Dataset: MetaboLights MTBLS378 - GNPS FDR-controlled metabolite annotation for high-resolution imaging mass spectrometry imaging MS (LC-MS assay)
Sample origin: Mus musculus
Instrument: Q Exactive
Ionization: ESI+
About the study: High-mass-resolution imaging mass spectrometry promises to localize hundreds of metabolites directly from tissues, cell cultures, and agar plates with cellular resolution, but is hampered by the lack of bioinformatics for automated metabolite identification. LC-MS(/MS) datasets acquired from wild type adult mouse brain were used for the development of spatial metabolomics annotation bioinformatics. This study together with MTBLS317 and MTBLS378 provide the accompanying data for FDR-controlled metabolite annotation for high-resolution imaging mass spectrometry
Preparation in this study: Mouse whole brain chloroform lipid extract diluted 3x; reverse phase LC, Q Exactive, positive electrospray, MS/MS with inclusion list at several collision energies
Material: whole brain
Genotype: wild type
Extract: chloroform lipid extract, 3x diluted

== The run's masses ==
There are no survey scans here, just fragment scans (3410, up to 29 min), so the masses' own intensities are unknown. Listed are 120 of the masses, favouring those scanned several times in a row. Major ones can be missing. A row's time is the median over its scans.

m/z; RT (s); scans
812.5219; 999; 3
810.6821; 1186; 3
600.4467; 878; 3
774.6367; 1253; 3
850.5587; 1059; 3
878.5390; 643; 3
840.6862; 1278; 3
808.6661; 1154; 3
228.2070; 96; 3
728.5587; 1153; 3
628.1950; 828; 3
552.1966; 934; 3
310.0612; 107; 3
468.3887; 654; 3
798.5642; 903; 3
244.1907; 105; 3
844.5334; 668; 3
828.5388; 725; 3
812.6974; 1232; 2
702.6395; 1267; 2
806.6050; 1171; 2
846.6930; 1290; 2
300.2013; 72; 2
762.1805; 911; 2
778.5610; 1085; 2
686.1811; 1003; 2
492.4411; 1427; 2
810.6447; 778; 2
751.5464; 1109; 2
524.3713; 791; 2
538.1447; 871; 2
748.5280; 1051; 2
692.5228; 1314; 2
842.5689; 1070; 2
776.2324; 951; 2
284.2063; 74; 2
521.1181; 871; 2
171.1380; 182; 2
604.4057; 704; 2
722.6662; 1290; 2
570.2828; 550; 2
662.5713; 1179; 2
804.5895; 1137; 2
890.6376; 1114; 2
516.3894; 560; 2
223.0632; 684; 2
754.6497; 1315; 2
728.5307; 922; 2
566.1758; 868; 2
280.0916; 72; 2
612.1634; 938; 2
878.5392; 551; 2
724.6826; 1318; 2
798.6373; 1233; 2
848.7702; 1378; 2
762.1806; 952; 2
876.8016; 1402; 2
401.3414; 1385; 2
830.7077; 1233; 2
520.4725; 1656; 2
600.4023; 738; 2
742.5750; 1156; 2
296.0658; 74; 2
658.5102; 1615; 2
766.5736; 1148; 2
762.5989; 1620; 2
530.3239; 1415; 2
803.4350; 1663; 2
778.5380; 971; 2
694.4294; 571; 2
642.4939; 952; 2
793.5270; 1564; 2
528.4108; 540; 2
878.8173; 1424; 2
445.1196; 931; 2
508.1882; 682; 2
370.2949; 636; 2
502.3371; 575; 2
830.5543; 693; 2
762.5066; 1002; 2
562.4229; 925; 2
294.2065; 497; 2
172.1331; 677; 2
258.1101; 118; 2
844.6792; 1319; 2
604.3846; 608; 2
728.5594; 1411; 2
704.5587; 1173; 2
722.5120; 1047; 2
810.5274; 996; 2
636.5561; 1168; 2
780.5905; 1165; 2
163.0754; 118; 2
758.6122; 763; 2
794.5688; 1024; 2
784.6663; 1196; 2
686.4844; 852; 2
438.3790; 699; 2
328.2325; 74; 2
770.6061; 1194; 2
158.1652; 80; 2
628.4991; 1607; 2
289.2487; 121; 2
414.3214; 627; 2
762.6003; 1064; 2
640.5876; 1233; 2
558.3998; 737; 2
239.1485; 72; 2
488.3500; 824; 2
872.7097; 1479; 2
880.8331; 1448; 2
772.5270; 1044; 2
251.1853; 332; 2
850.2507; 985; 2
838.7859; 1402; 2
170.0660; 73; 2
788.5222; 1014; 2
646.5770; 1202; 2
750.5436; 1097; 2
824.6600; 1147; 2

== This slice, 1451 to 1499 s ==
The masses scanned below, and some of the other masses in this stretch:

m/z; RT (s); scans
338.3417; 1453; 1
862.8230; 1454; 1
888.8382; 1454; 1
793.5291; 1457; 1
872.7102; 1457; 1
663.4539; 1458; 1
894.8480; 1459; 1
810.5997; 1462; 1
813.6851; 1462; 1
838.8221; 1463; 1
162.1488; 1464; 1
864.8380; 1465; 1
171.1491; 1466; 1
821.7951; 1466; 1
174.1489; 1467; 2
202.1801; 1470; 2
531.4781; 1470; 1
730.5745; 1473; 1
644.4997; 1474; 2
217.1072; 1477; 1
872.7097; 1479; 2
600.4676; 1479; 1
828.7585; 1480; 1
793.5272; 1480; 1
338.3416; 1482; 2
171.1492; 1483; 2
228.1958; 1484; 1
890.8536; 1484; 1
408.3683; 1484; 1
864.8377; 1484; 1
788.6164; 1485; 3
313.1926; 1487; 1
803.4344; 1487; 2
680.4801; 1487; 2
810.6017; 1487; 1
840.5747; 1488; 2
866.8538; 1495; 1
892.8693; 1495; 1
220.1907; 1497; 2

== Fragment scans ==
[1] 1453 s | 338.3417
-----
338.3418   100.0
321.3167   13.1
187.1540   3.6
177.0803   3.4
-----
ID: The ion is C22H44NO+.
Peak assignments: 321.3167 C22H41O+; 338.3418 precursor

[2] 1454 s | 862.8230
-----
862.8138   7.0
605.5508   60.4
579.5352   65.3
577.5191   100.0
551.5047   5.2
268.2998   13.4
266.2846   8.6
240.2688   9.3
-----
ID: Ion C55H108NO5+, likely [M+NH4]+ of C55H104O5; structure open. Likely class: Glycerolipids.
Peak assignments: 240.2688 C16H34N+; 266.2846 C18H36N+; 268.2998 C18H38N+; 551.5047 C35H67O4+; 577.5191 C37H69O4+; 579.5352 C37H71O4+; 605.5508 C39H73O4+; 862.8138 precursor

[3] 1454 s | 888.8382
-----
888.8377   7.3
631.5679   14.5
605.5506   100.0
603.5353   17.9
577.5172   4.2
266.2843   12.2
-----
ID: Ion C57H110NO5+, likely [M+NH4]+ of C57H106O5; structure open. Likely class: Glycerolipids.
Peak assignments: 266.2843 C18H36N+; 577.5172 C37H69O4+; 603.5353 C39H71O4+; 605.5506 C39H73O4+; 631.5679 C41H75O4+; 888.8377 precursor

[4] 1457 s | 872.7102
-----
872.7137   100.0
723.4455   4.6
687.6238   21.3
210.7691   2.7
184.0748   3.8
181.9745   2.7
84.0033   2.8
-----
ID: Ion formula probably C50H99NO8P+.
Peak assignments: 687.6238 C45H83O4+; 872.7137 precursor

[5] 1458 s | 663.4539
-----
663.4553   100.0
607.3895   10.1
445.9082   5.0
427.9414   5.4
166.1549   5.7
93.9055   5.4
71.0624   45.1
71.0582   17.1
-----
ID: The ion is C42H64O4P+. A better scan would help confirm this.

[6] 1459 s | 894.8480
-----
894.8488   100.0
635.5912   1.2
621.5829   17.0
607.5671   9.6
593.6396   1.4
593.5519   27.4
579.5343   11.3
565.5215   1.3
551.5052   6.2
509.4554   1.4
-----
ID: [M+NH4]+ of TG 53:0, C56H108O6 (rule-based lipid annotation). Only the total of carbons and double bonds is known.
Peak assignments: 509.4554 C32H61O4+; 551.5052 C35H67O4+; 565.5215 C36H69O4+; 579.5343 C37H71O4+; 593.5519 C38H73O4+; 607.5671 C39H75O4+; 621.5829 C40H77O4+; 894.8488 precursor

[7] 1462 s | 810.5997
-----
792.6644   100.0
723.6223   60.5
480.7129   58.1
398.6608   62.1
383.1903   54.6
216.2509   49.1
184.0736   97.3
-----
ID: [M+H]+ of PC 38:4, C46H84NO8P (rule-based lipid annotation).
Peak assignments: 184.0736 C5H15NO4P+

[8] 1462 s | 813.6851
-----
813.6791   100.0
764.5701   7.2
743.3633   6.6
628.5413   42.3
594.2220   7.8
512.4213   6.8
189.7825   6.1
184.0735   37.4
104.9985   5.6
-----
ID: sphingomyelin; SM 42:2;O2; C47H93N2O6P; [M+H]+.
Peak assignments: 184.0735 C5H15NO4P+; 512.4213 C30H59NO3P+; 628.5413 C37H75NO4P+; 813.6791 precursor

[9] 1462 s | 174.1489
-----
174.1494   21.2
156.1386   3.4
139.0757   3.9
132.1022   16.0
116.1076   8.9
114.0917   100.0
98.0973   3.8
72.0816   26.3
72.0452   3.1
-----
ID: Ion C9H20NO2+, likely [M+H]+ of C9H19NO2; structure open.
Peak assignments: 72.0816 C4H10N+; 114.0917 C6H12NO+; 116.1076 C6H14NO+; 132.1022 C6H14NO2+; 174.1494 precursor
Ranked candidates for C9H19NO2 [M+H]+: CC(=O)CC(C)NC(C)(C)CO (in silico), p=14%; not listed, p=86%

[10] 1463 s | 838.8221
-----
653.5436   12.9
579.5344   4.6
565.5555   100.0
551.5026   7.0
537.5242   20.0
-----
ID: Ion formula probably C53H108NO5+.
Peak assignments: 537.5242 C35H69O3+; 565.5555 C37H73O3+

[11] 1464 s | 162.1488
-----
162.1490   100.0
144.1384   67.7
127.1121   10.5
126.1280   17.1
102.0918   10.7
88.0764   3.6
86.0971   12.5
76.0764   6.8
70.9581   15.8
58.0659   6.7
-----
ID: The ion is C8H20NO2+.
Peak assignments: 58.0659 C3H8N+; 76.0764 C3H10NO+; 86.0971 C5H12N+; 88.0764 C4H10NO+; 102.0918 C5H12NO+; 126.1280 C8H16N+; 127.1121 C8H15O+; 144.1384 C8H18NO+; 162.1490 precursor

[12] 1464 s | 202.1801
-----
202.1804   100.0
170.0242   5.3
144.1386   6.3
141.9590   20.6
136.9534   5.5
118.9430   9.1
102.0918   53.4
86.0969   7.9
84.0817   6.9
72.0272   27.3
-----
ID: The ion is C11H24NO2+.
Peak assignments: 84.0817 C5H10N+; 86.0969 C5H12N+; 102.0918 C5H12NO+; 144.1386 C8H18NO+; 202.1804 precursor
Ranked candidates: Cyclohexyl isovalerate, CC(C)CC(=O)OC1CCCCC1 as [M+NH4]+, p=18%; 4-Hydroxy-1-(2-hydroxyethyl)-2,2,6,6-tetramethylpiperidine, CC1(C)CC(O)CC(C)(C)N1CCO as [M+H]+, p=4%; 2-Hexenyl 2-methylbutyrate, CCCC=CCOC(=O)C(C)CC as [M+NH4]+, p=3%; not listed, p=75%

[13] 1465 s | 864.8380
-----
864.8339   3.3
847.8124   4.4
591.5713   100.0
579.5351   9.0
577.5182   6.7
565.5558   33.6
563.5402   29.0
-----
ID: Ion formula probably C55H110NO5+.
Peak assignments: 563.5402 C37H71O3+; 565.5558 C37H73O3+; 579.5351 C37H71O4+; 591.5713 C39H75O3+; 847.8124 C55H107O5+; 864.8339 precursor

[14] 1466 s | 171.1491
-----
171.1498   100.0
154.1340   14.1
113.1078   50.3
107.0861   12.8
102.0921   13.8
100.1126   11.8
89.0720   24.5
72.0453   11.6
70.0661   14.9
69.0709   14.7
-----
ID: Ion C9H19N2O+, likely [M+H]+ of C9H18N2O; structure open.
Peak assignments: 69.0709 C5H9+; 70.0661 C4H8N+; 72.0453 C3H6NO+; 89.0720 C3H9N2O+; 100.1126 C6H14N+; 102.0921 C5H12NO+; 107.0861 C8H11+; 113.1078 C6H13N2+; 171.1498 precursor

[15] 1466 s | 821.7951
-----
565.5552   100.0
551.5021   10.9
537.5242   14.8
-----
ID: Ion formula probably C53H105O5+.
Peak assignments: 537.5242 C35H69O3+; 551.5021 C35H67O4+; 565.5552 C37H73O3+

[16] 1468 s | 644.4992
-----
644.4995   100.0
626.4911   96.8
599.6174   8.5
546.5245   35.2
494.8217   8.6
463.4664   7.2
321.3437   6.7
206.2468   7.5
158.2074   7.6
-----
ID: Likely the lipid CerP 36:2;O2 (C36H70NO6P, [M+H]+). A better scan would help confirm this.
Peak assignments: 546.5245 C36H68NO2+; 626.4911 C36H69NO5P+; 644.4995 precursor

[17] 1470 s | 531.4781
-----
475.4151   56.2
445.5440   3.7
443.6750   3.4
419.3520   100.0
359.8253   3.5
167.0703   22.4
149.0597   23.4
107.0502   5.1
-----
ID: [M+H]+ of C35H62O3; probably Irganox 1076, CCCCCCCCCCCCCCCCCCOC(=O)CCc1cc(C(C)(C)C)c(O)c(C(C)(C)C)c1 or a near isomer. Likely class: Fatty Acyls.
Peak assignments: 107.0502 C7H7O+; 149.0597 C9H9O2+; 167.0703 C9H11O3+; 419.3520 C27H47O3+; 475.4151 C31H55O3+
Ranked candidates for C35H62O3 [M+H]+: Irganox 1076, CCCCCCCCCCCCCCCCCCOC(=O)CCc1cc(C(C)(C)C)c(O)c(C(C)(C)C)c1, p=38%; not listed, p=62%

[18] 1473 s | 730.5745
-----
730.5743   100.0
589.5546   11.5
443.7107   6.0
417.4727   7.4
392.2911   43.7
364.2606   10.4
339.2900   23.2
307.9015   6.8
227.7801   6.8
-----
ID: Ion C41H81NO7P+, likely [M+H]+ of C41H80NO7P; structure open. Likely class: Glycerophospholipids.
Peak assignments: 339.2900 C21H39O3+; 364.2606 C18H39NO4P+; 392.2911 C20H43NO4P+; 589.5546 C39H73O3+; 730.5743 precursor

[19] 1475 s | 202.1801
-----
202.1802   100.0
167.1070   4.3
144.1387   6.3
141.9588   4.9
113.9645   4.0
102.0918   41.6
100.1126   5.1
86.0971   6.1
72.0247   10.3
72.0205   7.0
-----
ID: The ion is C11H24NO2+.
Peak assignments: 86.0971 C5H12N+; 100.1126 C6H14N+; 102.0918 C5H12NO+; 144.1387 C8H18NO+; 202.1802 precursor
Ranked candidates for C11H20O2 [M+NH4]+: Cyclohexyl isovalerate, CC(C)CC(=O)OC1CCCCC1, p=27%; not listed, p=73%

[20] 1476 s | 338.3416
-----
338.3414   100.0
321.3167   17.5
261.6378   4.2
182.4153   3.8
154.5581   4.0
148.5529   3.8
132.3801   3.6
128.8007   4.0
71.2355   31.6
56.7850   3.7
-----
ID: The ion is C22H44NO+. A better scan would help confirm this.

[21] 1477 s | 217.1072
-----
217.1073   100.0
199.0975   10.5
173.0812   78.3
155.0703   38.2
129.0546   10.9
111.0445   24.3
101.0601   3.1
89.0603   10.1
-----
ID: [M+H]+ of C10H16O5; best candidate, uncertain: Lactone G (AA-DEG), O=C1CCCCC(=O)OCCOCCO1. A better scan would help confirm this.
Peak assignments: 89.0603 C4H9O2+; 111.0445 C6H7O2+; 129.0546 C6H9O3+; 155.0703 C8H11O3+; 173.0812 C8H13O4+; 199.0975 C10H15O4+; 217.1073 precursor
Ranked candidates for C10H16O5 [M+H]+: Lactone G (AA-DEG), O=C1CCCCC(=O)OCCOCCO1, p=58%; not listed, p=42%

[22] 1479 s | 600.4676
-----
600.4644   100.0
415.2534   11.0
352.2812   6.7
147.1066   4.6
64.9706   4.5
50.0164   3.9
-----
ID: Ion formula probably C30H66NO10+. A better scan would help confirm this.

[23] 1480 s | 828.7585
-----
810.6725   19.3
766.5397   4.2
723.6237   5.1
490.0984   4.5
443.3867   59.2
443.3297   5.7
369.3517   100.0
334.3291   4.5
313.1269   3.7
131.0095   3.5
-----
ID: Tentatively the lipid CE 30:5 (C57H94O2, [M+NH4]+).
Peak assignments: 369.3517 C27H45+; 443.3297 C32H43O+; 443.3867 C30H51O2+

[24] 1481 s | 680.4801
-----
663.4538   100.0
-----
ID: [M+NH4]+ of C42H63O4P; best candidate, uncertain: Tris(2,4-di-tert-butylphenyl)phosphate, CC(C)(C)c1ccc(OP(=O)(Oc2ccc(C(C)(C)C)cc2C(C)(C)C)Oc2ccc(C(C)(C)C)cc2C(C)(C)C)c(C(C)(C)C)c1. A better scan would help confirm this.
Peak assignments: 663.4538 C42H64O4P+
Ranked candidates for C42H63O4P [M+NH4]+: Tris(2,4-di-tert-butylphenyl)phosphate, CC(C)(C)c1ccc(OP(=O)(Oc2ccc(C(C)(C)C)cc2C(C)(C)C)Oc2ccc(C(C)(C)C)cc2C(C)(C)C)c(C(C)(C)C)c1, p=69%; not listed, p=31%

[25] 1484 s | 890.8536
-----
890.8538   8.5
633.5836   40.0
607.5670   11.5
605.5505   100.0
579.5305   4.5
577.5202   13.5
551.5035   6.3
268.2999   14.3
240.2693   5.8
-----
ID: Ion formula probably C57H112NO5+.
Peak assignments: 240.2693 C16H34N+; 268.2999 C18H38N+; 551.5035 C35H67O4+; 577.5202 C37H69O4+; 579.5305 C37H71O4+; 605.5505 C39H73O4+; 607.5670 C39H75O4+; 633.5836 C41H77O4+; 890.8538 precursor

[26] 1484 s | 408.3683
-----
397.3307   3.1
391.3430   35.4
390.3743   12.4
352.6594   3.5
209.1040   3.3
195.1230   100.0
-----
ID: Ion formula probably C22H50NO5+.
Peak assignments: 195.1230 C8H19O5+; 391.3430 C22H47O5+
Ranked candidates for C22H46O5 [M+NH4]+: 2-[2-[2-(2-tetradecoxyethoxy)ethoxy]ethoxy]ethanol, CCCCCCCCCCCCCCOCCOCCOCCOCCO, p=42%; not listed, p=58%

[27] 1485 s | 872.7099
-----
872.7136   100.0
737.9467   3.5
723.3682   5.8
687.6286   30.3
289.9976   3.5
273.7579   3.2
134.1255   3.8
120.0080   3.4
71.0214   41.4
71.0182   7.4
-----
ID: Ion formula probably C50H99NO8P+. A better scan would help confirm this.

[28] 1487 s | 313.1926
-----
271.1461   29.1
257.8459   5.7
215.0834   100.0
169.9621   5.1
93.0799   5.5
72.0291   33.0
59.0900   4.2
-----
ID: Ion formula probably C17H30O3P+. A better scan would help confirm this.
Peak assignments: 215.0834 C10H16O3P+; 271.1461 C14H24O3P+

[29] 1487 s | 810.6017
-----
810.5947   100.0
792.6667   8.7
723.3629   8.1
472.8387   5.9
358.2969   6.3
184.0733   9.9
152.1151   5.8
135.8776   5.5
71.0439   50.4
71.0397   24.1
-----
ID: Ion formula probably C46H85NO8P+.

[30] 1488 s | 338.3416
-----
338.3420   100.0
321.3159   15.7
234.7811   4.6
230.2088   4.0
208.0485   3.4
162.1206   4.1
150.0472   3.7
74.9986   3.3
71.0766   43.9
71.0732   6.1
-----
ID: The ion is C22H44NO+. A better scan would help confirm this.

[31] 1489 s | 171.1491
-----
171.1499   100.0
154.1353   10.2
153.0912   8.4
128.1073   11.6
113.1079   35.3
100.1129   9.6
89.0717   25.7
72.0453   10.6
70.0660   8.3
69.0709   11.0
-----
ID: Ion C9H19N2O+, likely [M+H]+ of C9H18N2O; structure open.
Peak assignments: 69.0709 C5H9+; 70.0660 C4H8N+; 72.0453 C3H6NO+; 89.0717 C3H9N2O+; 100.1129 C6H14N+; 113.1079 C6H13N2+; 128.1073 C7H14NO+; 171.1499 precursor

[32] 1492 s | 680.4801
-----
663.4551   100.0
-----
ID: [M+NH4]+ of C42H63O4P; best candidate, uncertain: Tris(2,4-di-tert-butylphenyl)phosphate, CC(C)(C)c1ccc(OP(=O)(Oc2ccc(C(C)(C)C)cc2C(C)(C)C)Oc2ccc(C(C)(C)C)cc2C(C)(C)C)c(C(C)(C)C)c1. A better scan would help confirm this.
Peak assignments: 663.4551 C42H64O4P+
Ranked candidates for C42H63O4P [M+NH4]+: Tris(2,4-di-tert-butylphenyl)phosphate, CC(C)(C)c1ccc(OP(=O)(Oc2ccc(C(C)(C)C)cc2C(C)(C)C)Oc2ccc(C(C)(C)C)cc2C(C)(C)C)c(C(C)(C)C)c1, p=69%; not listed, p=31%

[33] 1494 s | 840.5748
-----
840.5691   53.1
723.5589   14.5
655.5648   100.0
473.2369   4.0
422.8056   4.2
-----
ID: Ion formula probably C46H83NO10P+. Likely class: Glycerophospholipids.

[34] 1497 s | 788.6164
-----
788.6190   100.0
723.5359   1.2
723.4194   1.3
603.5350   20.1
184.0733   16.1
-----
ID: Ion C44H87NO8P+, likely [M+H]+ of C44H86NO8P; structure open. Likely class: Glycerophospholipids.
Peak assignments: 184.0733 C5H15NO4P+; 603.5350 C39H71O4+; 788.6190 precursor

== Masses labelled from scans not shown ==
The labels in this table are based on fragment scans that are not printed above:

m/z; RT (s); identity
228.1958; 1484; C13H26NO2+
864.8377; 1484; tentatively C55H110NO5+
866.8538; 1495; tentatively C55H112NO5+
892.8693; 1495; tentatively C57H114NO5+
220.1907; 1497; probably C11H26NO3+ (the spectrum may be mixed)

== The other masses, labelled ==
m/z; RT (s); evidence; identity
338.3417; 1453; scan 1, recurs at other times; C22H44NO+ (perhaps background, or a peak's tail)
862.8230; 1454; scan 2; probably C55H104O5 [M+NH4]+
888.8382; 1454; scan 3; probably C57H106O5 [M+NH4]+
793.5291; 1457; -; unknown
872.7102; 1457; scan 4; tentatively C50H99NO8P+
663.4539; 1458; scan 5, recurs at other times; probably C42H64O4P+ (perhaps background, or a peak's tail)
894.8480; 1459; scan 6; TG 53:0, C56H108O6 [M+NH4]+
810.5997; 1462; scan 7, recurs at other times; PC 38:4, C46H84NO8P [M+H]+ (perhaps background, or a peak's tail)
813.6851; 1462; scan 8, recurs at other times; SM 42:2;O2, C47H93N2O6P [M+H]+ (perhaps background, or a peak's tail)
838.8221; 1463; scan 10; tentatively C53H108NO5+
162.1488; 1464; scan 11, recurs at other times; C8H20NO2+ (perhaps background, or a peak's tail)
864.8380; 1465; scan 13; tentatively C55H110NO5+
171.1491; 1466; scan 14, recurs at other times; probably C9H18N2O [M+H]+ (perhaps background, or a peak's tail)
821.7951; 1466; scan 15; tentatively C53H105O5+
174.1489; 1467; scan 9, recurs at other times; probably C9H19NO2 [M+H]+ (perhaps background, or a peak's tail)
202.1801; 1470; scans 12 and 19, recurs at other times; C11H24NO2+ (perhaps background, or a peak's tail)
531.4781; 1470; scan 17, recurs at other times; likely Irganox 1076 or an isomer, C35H62O3 [M+H]+, usually a lab contaminant (perhaps background, or a peak's tail)
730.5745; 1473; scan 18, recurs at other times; probably C41H80NO7P [M+H]+ (perhaps background, or a peak's tail)
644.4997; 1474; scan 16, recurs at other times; likely CerP 36:2;O2, C36H70NO6P [M+H]+ (perhaps background, or a peak's tail)
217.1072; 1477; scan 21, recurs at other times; tentatively Lactone G (AA-DEG), C10H16O5 [M+H]+, usually a lab contaminant (perhaps background, or a peak's tail)
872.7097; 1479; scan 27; tentatively C50H99NO8P+
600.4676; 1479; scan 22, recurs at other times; tentatively C30H66NO10+ (perhaps background, or a peak's tail)
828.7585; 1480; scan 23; tentatively CE 30:5, C57H94O2 [M+NH4]+
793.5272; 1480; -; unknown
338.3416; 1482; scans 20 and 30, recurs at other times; probably C22H44NO+ (perhaps background, or a peak's tail)
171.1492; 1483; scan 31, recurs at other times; probably C9H18N2O [M+H]+ (perhaps background, or a peak's tail)
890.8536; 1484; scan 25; tentatively C57H112NO5+
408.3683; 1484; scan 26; tentatively C22H50NO5+
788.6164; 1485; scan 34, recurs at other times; probably C44H86NO8P [M+H]+ (perhaps background, or a peak's tail)
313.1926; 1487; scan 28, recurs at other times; tentatively C17H30O3P+ (perhaps background, or a peak's tail)
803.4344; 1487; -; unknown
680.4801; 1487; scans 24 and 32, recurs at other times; tentatively Tris(2,4-di-tert-butylphenyl)phosphate, C42H63O4P [M+NH4]+, usually a lab contaminant (perhaps background, or a peak's tail)
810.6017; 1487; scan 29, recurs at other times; tentatively C46H85NO8P+ (perhaps background, or a peak's tail)
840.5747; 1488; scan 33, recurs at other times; tentatively C46H83NO10P+ (perhaps background, or a peak's tail)